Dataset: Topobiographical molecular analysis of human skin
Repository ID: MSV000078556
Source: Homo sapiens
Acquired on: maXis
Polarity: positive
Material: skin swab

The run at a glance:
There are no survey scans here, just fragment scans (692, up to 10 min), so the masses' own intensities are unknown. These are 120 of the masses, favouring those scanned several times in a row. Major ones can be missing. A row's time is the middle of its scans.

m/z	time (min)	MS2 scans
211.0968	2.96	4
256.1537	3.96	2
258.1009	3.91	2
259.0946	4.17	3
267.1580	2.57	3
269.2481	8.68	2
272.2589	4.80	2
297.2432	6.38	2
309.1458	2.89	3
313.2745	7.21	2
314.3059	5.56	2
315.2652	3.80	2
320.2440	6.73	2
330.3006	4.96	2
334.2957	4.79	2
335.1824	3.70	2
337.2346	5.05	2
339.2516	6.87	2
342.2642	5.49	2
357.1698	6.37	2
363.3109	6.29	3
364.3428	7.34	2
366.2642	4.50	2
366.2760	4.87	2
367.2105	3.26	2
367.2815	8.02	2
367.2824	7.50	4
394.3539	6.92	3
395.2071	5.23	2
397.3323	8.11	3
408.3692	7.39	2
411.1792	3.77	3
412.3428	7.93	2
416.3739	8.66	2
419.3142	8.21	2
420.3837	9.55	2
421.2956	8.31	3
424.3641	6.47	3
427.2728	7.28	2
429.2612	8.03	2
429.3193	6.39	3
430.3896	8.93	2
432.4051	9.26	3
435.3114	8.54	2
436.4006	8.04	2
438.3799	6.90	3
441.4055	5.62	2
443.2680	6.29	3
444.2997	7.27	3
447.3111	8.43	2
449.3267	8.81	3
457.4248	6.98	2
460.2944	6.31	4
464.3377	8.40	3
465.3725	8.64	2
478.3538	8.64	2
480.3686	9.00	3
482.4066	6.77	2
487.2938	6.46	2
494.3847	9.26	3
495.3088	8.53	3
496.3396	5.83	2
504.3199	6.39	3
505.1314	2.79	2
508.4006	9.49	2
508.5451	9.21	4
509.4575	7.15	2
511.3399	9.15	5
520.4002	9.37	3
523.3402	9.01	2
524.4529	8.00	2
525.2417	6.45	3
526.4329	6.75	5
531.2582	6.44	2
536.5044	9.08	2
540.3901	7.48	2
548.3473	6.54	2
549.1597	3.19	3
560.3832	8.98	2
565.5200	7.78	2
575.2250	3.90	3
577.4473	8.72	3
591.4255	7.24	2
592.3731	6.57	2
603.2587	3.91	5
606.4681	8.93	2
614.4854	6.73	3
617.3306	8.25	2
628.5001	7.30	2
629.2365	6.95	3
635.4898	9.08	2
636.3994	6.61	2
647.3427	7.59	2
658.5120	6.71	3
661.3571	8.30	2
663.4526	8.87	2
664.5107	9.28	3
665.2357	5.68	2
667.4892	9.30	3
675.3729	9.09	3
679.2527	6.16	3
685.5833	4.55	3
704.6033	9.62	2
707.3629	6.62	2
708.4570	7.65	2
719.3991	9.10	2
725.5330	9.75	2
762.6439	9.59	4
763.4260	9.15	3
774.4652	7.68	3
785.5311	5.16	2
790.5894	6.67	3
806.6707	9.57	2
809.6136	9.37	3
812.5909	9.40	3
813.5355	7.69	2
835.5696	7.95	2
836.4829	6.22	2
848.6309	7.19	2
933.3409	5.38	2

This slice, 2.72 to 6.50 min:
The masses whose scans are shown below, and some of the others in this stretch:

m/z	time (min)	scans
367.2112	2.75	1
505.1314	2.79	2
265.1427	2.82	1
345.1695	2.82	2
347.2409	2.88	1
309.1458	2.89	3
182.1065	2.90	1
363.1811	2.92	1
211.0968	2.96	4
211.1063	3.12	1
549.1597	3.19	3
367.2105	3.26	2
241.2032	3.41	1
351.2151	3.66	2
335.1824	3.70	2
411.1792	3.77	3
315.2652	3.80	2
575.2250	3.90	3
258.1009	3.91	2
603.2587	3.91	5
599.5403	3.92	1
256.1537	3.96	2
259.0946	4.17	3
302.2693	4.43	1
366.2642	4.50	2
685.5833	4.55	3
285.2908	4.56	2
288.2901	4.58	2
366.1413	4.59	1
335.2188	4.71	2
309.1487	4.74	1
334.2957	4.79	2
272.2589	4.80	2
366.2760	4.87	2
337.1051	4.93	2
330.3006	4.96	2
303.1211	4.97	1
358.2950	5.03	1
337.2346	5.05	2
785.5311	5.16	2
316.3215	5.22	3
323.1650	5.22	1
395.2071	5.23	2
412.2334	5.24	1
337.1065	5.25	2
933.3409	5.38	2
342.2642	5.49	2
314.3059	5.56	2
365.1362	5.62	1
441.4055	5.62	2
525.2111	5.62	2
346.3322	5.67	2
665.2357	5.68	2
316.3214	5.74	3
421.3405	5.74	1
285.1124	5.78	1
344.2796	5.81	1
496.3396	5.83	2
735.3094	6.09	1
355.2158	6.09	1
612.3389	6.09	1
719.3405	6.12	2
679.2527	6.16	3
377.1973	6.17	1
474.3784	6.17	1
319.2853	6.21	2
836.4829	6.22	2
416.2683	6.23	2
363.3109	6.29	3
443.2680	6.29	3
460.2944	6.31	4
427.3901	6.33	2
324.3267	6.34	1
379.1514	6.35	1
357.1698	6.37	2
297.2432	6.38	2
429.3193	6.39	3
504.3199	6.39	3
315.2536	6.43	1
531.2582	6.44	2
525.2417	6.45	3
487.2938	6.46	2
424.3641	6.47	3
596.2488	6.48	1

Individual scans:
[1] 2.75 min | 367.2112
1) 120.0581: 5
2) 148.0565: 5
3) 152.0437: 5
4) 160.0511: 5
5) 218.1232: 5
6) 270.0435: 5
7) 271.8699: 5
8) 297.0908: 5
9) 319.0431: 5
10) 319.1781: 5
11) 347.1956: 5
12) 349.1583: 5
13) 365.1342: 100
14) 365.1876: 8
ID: Best ion formula, uncertain: C18H32NaO6+. Another ion of the same compound would help confirm this. Much of the strong signal is not assigned to this ion.

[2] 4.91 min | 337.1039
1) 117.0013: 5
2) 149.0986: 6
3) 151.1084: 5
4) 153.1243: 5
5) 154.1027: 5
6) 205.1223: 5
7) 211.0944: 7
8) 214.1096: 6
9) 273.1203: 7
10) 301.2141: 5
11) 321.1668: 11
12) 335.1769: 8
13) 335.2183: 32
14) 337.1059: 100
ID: Composition C18H18NaO5+; not identified further. Another ion of the same compound would help confirm this.

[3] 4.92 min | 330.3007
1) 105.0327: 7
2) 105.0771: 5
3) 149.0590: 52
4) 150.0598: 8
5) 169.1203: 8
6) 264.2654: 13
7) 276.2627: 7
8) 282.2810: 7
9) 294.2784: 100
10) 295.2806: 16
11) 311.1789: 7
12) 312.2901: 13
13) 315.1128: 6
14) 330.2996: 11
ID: Best ion formula, uncertain: C19H40NO3+. (p = 0.75).
Fragment ions: 169.1203 C10H17O2+; 264.2654 C18H34N+; 294.2784 C19H36NO+; 312.2901 C19H38NO2+; 330.2996 precursor

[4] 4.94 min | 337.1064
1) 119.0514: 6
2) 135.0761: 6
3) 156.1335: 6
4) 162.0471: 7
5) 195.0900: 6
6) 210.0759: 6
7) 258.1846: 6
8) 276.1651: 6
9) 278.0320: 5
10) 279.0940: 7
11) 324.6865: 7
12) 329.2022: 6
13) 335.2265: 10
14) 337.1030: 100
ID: Best ion formula, uncertain: C18H18NaO5+. Another ion of the same compound would help confirm this.

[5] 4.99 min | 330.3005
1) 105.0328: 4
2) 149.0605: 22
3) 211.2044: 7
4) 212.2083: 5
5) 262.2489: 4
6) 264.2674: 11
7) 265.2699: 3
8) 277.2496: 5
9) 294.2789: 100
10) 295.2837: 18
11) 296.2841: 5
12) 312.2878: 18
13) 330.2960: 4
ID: C19H40NO3+; most likely C19H39NO3 as [M+H]+. No structure assigned. (p = 0.90).
Fragment ions: 211.2044 C14H27O+; 264.2674 C18H34N+; 277.2496 C19H33O+; 294.2789 C19H36NO+; 312.2878 C19H38NO2+; 330.2960 precursor

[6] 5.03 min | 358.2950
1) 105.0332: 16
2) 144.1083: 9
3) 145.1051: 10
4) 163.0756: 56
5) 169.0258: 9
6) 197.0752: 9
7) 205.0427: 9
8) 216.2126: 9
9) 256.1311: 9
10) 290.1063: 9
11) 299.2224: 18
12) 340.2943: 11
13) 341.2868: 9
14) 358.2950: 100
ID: Best ion formula, uncertain: C18H41NNaO4+. Another ion of the same compound would help confirm this.

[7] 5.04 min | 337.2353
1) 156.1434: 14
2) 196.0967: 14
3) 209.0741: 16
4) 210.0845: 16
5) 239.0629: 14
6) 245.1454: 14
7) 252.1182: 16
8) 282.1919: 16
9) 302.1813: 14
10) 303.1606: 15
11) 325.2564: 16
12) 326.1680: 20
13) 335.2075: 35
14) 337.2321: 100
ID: Best ion formula, uncertain: C18H34NaO4+. Another ion of the same compound would help confirm this.

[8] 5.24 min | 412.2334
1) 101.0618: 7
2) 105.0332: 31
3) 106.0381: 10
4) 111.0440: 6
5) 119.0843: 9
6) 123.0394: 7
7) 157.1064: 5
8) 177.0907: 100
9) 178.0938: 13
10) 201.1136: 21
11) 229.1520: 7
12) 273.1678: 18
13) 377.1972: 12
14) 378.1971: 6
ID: Composition C21H34NO7+; not identified further. (p = 0.93).
Fragment ions: 105.0332 C7H5O+; 111.0440 C6H7O2+; 119.0843 C9H11+; 177.0907 C11H13O2+; 273.1678 C14H25O5+; 377.1972 C21H29O6+

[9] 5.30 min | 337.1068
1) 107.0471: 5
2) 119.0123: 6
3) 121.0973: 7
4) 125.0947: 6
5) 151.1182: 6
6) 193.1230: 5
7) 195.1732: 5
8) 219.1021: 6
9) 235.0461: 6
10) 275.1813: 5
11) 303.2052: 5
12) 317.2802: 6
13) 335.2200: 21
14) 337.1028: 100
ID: Best ion formula, uncertain: C18H18NaO5+. Another ion of the same compound would help confirm this.

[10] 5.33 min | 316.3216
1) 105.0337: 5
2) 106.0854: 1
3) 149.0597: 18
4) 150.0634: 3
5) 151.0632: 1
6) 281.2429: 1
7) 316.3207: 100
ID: Composition C19H42NO2+; not identified further.

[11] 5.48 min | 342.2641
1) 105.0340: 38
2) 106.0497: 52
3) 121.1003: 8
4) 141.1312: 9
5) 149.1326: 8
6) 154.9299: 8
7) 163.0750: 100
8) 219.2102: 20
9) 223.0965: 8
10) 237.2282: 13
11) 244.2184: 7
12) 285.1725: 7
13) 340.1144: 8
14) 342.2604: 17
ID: Best ion formula, uncertain: C19H36NO4+. (p = 0.57).
Fragment ions: 105.0340 C7H5O+; 106.0497 C3H8NO3+; 121.1003 C9H13+; 149.1326 C11H17+; 163.0750 C10H11O2+; 219.2102 C16H27+; 342.2604 precursor

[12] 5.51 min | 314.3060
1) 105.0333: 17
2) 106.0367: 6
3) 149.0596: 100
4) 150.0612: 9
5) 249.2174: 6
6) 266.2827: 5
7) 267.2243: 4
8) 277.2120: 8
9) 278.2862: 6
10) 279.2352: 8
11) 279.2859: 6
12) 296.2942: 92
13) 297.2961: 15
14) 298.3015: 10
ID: Composition C19H40NO2+; not identified further.

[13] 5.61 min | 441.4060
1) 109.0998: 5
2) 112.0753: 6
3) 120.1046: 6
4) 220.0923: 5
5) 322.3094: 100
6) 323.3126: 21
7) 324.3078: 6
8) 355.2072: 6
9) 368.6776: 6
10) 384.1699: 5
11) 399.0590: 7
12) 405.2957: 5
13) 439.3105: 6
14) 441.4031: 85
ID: Best ion formula, uncertain: C26H53N2O3+. (p = 0.57).
Candidates for C26H53N2O3 [M]+, with the chance of each: CCCCCCCCC=CCCCCCCCC(=O)NCCC[N+](C)(C)CC(O)CO: 0.20; CCCCCCCCC=CCCCCCCCC(=O)NCCC[N+](C)(CCO)CCO: 0.04; CCCCCCCCC=CCCCCCCCC(=O)NCCC[N+](C)(C)CCC(O)O: 0.04; not listed: 0.72
Fragment ions: 109.0998 C8H13+; 112.0753 C6H10NO+; 322.3094 C21H40NO+; 441.4031 precursor

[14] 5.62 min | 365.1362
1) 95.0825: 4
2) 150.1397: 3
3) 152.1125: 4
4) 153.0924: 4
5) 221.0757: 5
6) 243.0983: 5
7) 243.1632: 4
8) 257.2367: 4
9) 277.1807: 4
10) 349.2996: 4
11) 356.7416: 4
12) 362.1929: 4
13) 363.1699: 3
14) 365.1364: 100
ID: Best ion formula, uncertain: C20H22NaO5+. Another ion of the same compound would help confirm this.

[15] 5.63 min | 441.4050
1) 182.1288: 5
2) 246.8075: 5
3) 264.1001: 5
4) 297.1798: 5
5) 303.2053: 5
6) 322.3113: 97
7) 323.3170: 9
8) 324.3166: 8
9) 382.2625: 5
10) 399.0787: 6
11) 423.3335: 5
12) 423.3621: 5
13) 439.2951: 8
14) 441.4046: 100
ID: Best ion formula, uncertain: C26H53N2O3+. (p = 0.57).
Candidates for C26H53N2O3 [M]+, with the chance of each: CCCCCCCCC=CCCCCCCCC(=O)NCCC[N+](C)(C)CC(O)CO: 0.20; CCCCCCCCC=CCCCCCCCC(=O)NC(CC)[N+](C)(C)CC(O)CO: 0.05; not listed: 0.75
Fragment ions: 322.3113 C21H40NO+; 441.4046 precursor

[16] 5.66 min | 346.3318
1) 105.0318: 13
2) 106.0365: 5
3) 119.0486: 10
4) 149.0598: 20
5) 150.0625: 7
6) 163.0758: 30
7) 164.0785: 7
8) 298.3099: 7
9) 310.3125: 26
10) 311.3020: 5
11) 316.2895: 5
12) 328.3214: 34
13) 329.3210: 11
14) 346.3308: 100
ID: Best ion formula, uncertain: C20H44NO3+.

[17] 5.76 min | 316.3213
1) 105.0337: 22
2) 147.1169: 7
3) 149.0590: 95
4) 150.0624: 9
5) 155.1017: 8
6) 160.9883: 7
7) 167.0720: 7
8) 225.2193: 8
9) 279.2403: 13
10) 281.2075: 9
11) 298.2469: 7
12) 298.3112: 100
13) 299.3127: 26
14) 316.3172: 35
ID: Best ion formula, uncertain: C19H42NO2+.

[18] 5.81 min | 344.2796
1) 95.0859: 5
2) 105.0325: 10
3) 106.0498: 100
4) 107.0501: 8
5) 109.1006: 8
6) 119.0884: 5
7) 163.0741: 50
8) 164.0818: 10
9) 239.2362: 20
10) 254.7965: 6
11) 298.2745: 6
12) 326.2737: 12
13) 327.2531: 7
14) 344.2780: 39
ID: Composition C19H38NO4+; not identified further. (p = 0.98). Class: Carboxylic acids and derivatives.
Fragment ions: 95.0859 C7H11+; 105.0325 C7H5O+; 106.0498 C3H8NO3+; 109.1006 C8H13+; 163.0741 C10H11O2+; 239.2362 C16H31O+; 298.2745 C18H36NO2+; 327.2531 C19H35O4+; 344.2780 precursor

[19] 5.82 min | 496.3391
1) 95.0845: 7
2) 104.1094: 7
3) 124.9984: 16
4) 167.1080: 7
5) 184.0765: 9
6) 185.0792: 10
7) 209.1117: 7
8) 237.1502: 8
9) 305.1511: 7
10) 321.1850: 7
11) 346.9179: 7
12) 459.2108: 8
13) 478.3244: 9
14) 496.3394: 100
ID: Best ion formula, uncertain: C24H51NO7P+.

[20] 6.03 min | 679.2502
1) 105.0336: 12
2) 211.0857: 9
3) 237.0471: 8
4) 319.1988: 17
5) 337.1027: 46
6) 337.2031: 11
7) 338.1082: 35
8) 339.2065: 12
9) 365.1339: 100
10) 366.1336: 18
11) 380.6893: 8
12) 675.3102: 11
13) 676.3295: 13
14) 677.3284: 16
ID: Best ion formula, uncertain: C35H35N8O5S+. A better scan would help confirm this. (p = 0.58).
Candidates for C35H34N8O5S [M+H]+, with the chance of each: [C-]#[N+]C(=Cc1cc2c(s1)-c1ccc(N(C)CCOC(=O)NCc3ccc(COc4nc(N)nc5nc[nH]c45)cc3)cc1C2(C)C)C(=O)OC: 0.18; COC(=O)C(C#N)=Cc1cc2c(s1)-c1ccc(N(C)CCOC(=O)NCc3ccc(COc4nc(N)nc5nc[nH]c45)cc3)cc1C2(C)C: 0.09; not listed: 0.73
Fragment ions: 105.0336 C7H5O+

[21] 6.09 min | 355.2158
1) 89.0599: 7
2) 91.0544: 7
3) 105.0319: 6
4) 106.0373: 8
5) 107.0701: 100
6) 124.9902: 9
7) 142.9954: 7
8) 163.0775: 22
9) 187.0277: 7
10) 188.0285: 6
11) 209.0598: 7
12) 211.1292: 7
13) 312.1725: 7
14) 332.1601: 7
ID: Tentatively 2-(2-dodecoxyethoxy)ethyl hydrogen sulfate, CCCCCCCCCCCCOCCOCCOS(=O)(=O)O or a related isomer (C16H34O6S, [M+H]+). A better scan would help confirm this. (p = 0.61).
Fragment ions: 89.0599 C4H9O2+; 91.0544 C7H7+; 105.0319 C7H5O+; 107.0701 C4H11O3+; 124.9902 C2H5O4S+; 163.0775 C7H15O2S+; 187.0277 C4H11O6S+

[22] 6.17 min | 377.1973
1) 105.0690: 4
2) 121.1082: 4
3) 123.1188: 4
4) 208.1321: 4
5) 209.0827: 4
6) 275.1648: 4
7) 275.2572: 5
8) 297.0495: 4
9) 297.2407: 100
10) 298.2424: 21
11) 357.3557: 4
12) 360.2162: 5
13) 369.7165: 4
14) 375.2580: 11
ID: Elutes with scan 21, and the two masses fit one molecule, C16H34O6S, as [M+H]+ there and [M+Na]+ here. So this ion is probably C16H34NaO6S+.
Candidates for C16H34O6S [M+Na]+, with the chance of each: 2-(2-dodecoxyethoxy)ethyl hydrogen sulfate, CCCCCCCCCCCCOCCOCCOS(=O)(=O)O: 0.46; not listed: 0.54
Fragment ions: 105.0690 C8H9+; 209.0827 C8H17O4S+; 275.1648 C14H27O3S+; 297.2407 C16H34NaO3+

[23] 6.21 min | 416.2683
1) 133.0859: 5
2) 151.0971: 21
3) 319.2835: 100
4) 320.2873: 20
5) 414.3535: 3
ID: Likely 2-[2-(2-dodecoxyethoxy)ethoxy]ethyl hydrogen sulfate, CCCCCCCCCCCCOCCOCCOCCOS(=O)(=O)O or a close isomer (C18H38O7S, [M+NH4]+). (p = 0.76).
Fragment ions: 133.0859 C6H13O3+; 151.0971 C6H15O4+; 319.2835 C18H39O4+

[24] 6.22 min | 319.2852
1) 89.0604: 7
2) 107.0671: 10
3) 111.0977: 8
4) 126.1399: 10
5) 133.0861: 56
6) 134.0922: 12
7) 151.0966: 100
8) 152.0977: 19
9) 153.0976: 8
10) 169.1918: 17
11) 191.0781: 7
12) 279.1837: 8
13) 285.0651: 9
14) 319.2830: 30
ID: C18H39O4+; most likely C18H38O4 as [M+H]+. No structure assigned. (p = 0.83).
Candidates for C18H38O4 [M+H]+, with the chance of each: Triethylene Glycol Monododecyl Ether, CCCCCCCCCCCCOCCOCCOCCO: 0.13; not listed: 0.87
Fragment ions: 151.0966 C6H15O4+; 319.2830 precursor

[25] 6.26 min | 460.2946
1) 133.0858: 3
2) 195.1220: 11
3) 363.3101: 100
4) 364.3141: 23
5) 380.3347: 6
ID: Tentatively CCCCCCCCCCCCOCCOCCOCCOCCOS(=O)(=O)O or a related isomer (C20H42O8S, [M+NH4]+). (p = 0.64). Class: Organic sulfuric acids and derivatives.
Fragment ions: 195.1220 C8H19O5+; 363.3101 C20H43O5+

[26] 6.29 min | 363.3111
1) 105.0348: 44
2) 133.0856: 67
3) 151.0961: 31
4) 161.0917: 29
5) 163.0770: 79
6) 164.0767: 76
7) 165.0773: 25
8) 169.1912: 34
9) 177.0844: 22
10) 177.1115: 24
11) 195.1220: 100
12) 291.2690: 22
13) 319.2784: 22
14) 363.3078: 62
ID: Likely 3,6,9,12-Tetraoxatetracosan-1-ol, CCCCCCCCCCCCOCCOCCOCCOCCO or a close isomer (C20H42O5, [M+H]+).

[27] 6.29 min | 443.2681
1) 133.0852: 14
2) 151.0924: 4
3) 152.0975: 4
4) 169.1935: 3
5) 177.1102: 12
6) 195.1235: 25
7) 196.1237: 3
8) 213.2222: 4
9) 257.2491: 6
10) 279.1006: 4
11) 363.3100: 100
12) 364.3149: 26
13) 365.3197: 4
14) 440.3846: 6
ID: Elutes with scan 25, and together they fit one molecule, C20H42O8S, as [M+NH4]+ there and [M+H]+ here. Likely CCCCCCCCCCCCOCCOCCOCCOCCOS(=O)(=O)O or a close isomer (C20H42O8S, [M+H]+). (p = 0.72). Class: Organic sulfuric acids and derivatives.
Fragment ions: 133.0852 C6H13O3+; 177.1102 C8H17O4+; 195.1235 C8H19O5+; 257.2491 C16H33O2+; 363.3100 C20H43O5+

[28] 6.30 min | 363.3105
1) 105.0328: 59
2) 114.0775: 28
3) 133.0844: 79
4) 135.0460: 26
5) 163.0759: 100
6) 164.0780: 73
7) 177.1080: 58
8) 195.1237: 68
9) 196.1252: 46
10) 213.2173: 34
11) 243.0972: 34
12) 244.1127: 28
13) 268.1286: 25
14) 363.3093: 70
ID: Best ion formula, uncertain: C20H43O5+.

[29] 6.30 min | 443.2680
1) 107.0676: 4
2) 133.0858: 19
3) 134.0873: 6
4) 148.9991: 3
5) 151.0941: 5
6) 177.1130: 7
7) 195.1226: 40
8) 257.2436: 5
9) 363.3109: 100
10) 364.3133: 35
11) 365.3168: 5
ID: Elutes with scan 25, and together they fit one molecule, C20H42O8S, as [M+NH4]+ there and [M+H]+ here. Likely CCCCCCCCCCCCOCCOCCOCCOCCOS(=O)(=O)O or a close isomer (C20H42O8S, [M+H]+). (p = 0.72). Class: Organic sulfuric acids and derivatives.
Fragment ions: 133.0858 C6H13O3+; 151.0941 C6H15O4+; 177.1130 C8H17O4+; 195.1226 C8H19O5+; 257.2436 C16H33O2+; 363.3109 C20H43O5+

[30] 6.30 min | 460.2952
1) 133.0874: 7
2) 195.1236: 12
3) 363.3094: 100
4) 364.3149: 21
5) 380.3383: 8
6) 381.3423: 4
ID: Appears at about the same time as scan 27, and the two masses fit one molecule, C20H42O8S, as [M+H]+ there and [M+NH4]+ here. Tentatively CCCCCCCCCCCCOCCOCCOCCOCCOS(=O)(=O)O or a related isomer (C20H42O8S, [M+NH4]+). (p = 0.63). Class: Organic sulfuric acids and derivatives.
Fragment ions: 363.3094 C20H43O5+

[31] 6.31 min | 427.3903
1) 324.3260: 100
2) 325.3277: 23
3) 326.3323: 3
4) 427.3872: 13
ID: Tentatively carboxymethyl-dimethyl-[3-(octadecanoylamino)propyl]azanium, CCCCCCCCCCCCCCCCCC(=O)NCCC[N+](C)(C)CC(=O)[O-] or a related isomer (C25H50N2O3, [M+H]+). (p = 0.69).
Fragment ions: 324.3260 C21H42NO+; 427.3872 precursor

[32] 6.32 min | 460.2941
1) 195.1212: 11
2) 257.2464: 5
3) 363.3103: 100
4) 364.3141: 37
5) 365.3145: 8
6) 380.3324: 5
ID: Appears at about the same time as scan 27, and the two masses fit one molecule, C20H42O8S, as [M+H]+ there and [M+NH4]+ here. Tentatively CCCCCCCCCCCCOCCOCCOCCOCCOS(=O)(=O)O or a related isomer (C20H42O8S, [M+NH4]+). (p = 0.61). Class: Organic sulfuric acids and derivatives.
Fragment ions: 257.2464 C16H33O2+; 363.3103 C20H43O5+

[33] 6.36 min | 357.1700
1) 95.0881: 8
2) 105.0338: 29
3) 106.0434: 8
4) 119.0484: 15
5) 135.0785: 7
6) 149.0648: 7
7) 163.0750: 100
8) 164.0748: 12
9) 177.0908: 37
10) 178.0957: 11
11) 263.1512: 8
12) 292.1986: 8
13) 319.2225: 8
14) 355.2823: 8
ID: Best ion formula, uncertain: C21H25O5+. A better scan would help confirm this. (p = 0.85).
Fragment ions: 105.0338 C7H5O+; 119.0484 C8H7O+; 135.0785 C9H11O+; 163.0750 C10H11O2+; 177.0908 C11H13O2+

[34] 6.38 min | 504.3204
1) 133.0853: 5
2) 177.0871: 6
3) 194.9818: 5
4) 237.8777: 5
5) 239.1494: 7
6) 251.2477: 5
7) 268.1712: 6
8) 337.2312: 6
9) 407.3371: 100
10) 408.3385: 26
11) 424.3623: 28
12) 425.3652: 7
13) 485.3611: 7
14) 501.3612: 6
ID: Tentatively C12-alkyl-5-ethoxy-sulfate, CCCCCCCCCCCCOCCOCCOCCOCCOCCOS(=O)(=O)O or a related isomer (C22H46O9S, [M+NH4]+). A better scan would help confirm this. (p = 0.57).
Fragment ions: 133.0853 C6H13O3+; 239.1494 C10H23O6+; 407.3371 C22H47O6+

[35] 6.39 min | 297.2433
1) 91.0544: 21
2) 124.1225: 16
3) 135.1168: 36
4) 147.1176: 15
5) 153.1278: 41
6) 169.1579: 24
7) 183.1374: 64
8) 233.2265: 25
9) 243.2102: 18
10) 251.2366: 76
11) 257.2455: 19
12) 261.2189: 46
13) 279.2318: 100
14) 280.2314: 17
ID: C18H33O3+; most likely C18H32O3 as [M+H]+. No structure assigned. (p = 0.79).
Fragment ions: 91.0544 C7H7+; 135.1168 C10H15+; 147.1176 C11H15+; 153.1278 C10H17O+; 169.1579 C11H21O+; 183.1374 C11H19O2+; 233.2265 C17H29+; 243.2102 C18H27+; 251.2366 C17H31O+; 261.2189 C18H29O+; 279.2318 C18H31O2+

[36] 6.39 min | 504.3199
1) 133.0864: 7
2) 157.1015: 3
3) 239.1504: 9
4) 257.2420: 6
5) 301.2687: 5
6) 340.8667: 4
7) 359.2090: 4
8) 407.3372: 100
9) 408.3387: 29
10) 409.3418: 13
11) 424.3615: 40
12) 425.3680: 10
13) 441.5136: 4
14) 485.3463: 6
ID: Tentatively C12-alkyl-5-ethoxy-sulfate, CCCCCCCCCCCCOCCOCCOCCOCCOCCOS(=O)(=O)O or a related isomer (C22H46O9S, [M+NH4]+). (p = 0.58).
Fragment ions: 133.0864 C6H13O3+; 301.2687 C18H37O3+; 407.3372 C22H47O6+

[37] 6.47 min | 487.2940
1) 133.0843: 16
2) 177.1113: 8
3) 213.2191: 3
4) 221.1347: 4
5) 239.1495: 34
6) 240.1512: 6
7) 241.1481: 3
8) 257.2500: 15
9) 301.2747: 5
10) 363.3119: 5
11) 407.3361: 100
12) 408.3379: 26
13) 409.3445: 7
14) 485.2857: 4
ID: Comes out with scan 34, and the two masses fit one molecule, C22H46O9S, as [M+NH4]+ there and [M+H]+ here. Likely C12-alkyl-5-ethoxy-sulfate, CCCCCCCCCCCCOCCOCCOCCOCCOCCOS(=O)(=O)O or a close isomer (C22H46O9S, [M+H]+). (p = 0.73). Class: Organic sulfuric acids and derivatives.
Fragment ions: 133.0843 C6H13O3+; 177.1113 C8H17O4+; 239.1495 C10H23O6+; 301.2747 C18H37O3+; 363.3119 C20H43O5+; 407.3361 C22H47O6+

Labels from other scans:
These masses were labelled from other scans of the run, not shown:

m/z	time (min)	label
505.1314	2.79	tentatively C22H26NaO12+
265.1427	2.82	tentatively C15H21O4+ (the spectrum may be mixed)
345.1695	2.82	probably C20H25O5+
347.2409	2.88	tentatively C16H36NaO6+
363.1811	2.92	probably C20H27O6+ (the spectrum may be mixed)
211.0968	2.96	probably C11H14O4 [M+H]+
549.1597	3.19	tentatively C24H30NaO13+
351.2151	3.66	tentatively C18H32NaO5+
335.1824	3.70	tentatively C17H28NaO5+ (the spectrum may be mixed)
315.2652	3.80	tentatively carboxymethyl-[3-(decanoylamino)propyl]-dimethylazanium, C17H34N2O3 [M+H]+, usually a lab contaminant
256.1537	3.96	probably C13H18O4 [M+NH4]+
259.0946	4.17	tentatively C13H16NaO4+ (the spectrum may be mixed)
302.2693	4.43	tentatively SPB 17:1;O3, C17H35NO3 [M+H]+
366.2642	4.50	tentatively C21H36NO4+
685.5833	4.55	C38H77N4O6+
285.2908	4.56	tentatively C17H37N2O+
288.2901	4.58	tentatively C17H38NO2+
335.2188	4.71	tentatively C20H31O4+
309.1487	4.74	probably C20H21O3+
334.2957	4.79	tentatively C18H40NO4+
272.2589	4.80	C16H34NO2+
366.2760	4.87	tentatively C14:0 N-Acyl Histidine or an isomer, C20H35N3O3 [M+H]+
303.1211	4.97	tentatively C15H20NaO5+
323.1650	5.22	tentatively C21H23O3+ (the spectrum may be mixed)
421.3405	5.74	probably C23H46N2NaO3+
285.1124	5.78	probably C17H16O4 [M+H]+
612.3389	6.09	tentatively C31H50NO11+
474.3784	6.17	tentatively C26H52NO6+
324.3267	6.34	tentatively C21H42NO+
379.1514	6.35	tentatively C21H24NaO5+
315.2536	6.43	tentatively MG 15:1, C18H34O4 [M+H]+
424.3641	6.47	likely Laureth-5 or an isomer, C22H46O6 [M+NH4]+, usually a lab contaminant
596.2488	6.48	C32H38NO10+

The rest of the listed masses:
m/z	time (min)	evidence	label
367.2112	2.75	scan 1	tentatively C18H32NaO6+ (the spectrum may be mixed)
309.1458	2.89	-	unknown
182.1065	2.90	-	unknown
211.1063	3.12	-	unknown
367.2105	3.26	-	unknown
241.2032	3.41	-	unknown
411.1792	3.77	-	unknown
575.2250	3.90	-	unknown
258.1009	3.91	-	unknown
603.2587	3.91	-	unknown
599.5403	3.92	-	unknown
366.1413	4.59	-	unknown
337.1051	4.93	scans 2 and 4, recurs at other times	probably C18H18NaO5+ (perhaps background, or a peak's tail)
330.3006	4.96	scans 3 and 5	probably C19H39NO3 [M+H]+
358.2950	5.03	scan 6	tentatively C18H41NNaO4+
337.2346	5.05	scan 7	tentatively C18H34NaO4+
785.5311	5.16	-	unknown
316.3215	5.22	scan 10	probably C19H42NO2+
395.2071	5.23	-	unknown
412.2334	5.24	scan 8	C21H34NO7+
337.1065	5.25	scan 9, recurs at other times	tentatively C18H18NaO5+ (perhaps background, or a peak's tail)
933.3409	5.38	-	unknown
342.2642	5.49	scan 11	tentatively C19H36NO4+
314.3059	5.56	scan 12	probably C19H40NO2+
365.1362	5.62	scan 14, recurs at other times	tentatively C20H22NaO5+ (perhaps background, or a peak's tail)
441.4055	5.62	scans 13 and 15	tentatively C26H53N2O3+
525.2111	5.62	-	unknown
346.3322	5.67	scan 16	tentatively C20H44NO3+
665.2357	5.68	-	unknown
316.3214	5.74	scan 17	tentatively C19H42NO2+
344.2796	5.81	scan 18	C19H38NO4+
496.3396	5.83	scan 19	tentatively C24H51NO7P+
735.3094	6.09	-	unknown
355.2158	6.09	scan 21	tentatively 2-(2-dodecoxyethoxy)ethyl hydrogen sulfate or an isomer, C16H34O6S [M+H]+, usually a lab contaminant
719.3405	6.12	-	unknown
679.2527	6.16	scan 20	tentatively C35H35N8O5S+
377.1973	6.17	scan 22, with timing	probably [M+Na]+ of the molecule that gives 355.2158 (tentatively 2-(2-dodecoxyethoxy)ethyl hydrogen sulfate or an isomer), usually a lab contaminant
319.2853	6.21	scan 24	probably C18H38O4 [M+H]+
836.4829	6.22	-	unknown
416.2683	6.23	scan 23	likely 2-[2-(2-dodecoxyethoxy)ethoxy]ethyl hydrogen sulfate or an isomer, C18H38O7S [M+NH4]+, usually a lab contaminant
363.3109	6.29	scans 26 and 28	likely 3,6,9,12-Tetraoxatetracosan-1-ol or an isomer, C20H42O5 [M+H]+, usually a lab contaminant
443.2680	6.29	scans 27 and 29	likely CCCCCCCCCCCCOCCOCCOCCOCCOS(=O)(=O)O or an isomer, C20H42O8S [M+H]+, usually a lab contaminant
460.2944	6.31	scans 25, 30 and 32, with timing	probably [M+NH4]+ of the molecule that gives 443.2680 (likely CCCCCCCCCCCCOCCOCCOCCOCCOS(=O)(=O)O or an isomer), usually a lab contaminant
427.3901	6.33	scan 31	tentatively carboxymethyl-dimethyl-[3-(octadecanoylamino)propyl]azanium or an isomer, C25H50N2O3 [M+H]+, usually a lab contaminant
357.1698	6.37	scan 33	tentatively C21H25O5+
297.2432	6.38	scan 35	probably C18H32O3 [M+H]+
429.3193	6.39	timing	probably [M+Na]+ of the molecule that gives 424.3641 (likely Laureth-5 or an isomer), usually a lab contaminant
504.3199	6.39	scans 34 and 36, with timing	probably [M+NH4]+ of the molecule that gives 487.2938 (likely C12-alkyl-5-ethoxy-sulfate or an isomer), usually a lab contaminant
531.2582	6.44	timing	probably [M+2Na-H]+ of the molecule that gives 487.2938 (likely C12-alkyl-5-ethoxy-sulfate or an isomer), usually a lab contaminant
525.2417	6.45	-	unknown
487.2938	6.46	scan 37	likely C12-alkyl-5-ethoxy-sulfate or an isomer, C22H46O9S [M+H]+, usually a lab contaminant

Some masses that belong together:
- At 6.09 min, 2 masses probably come from one molecule, tentatively 2-(2-dodecoxyethoxy)ethyl hydrogen sulfate or an isomer (C16H34O6S), usually a lab contaminant: 355.2158 [M+H]+ and 377.1973 [M+Na]+.
- At 6.29 min, 2 masses probably come from one molecule, likely CCCCCCCCCCCCOCCOCCOCCOCCOS(=O)(=O)O or an isomer (C20H42O8S), usually a lab contaminant: 443.2680 [M+H]+ and 460.2944 [M+NH4]+.
- At 6.46 min, 3 masses probably come from one molecule, likely C12-alkyl-5-ethoxy-sulfate or an isomer (C22H46O9S), usually a lab contaminant: 487.2938 [M+H]+, 504.3199 [M+NH4]+ and 531.2582 [M+2Na-H]+.
- At 6.47 min, 2 masses probably come from one molecule, likely Laureth-5 or an isomer (C22H46O6), usually a lab contaminant: 424.3641 [M+NH4]+ and 429.3193 [M+Na]+.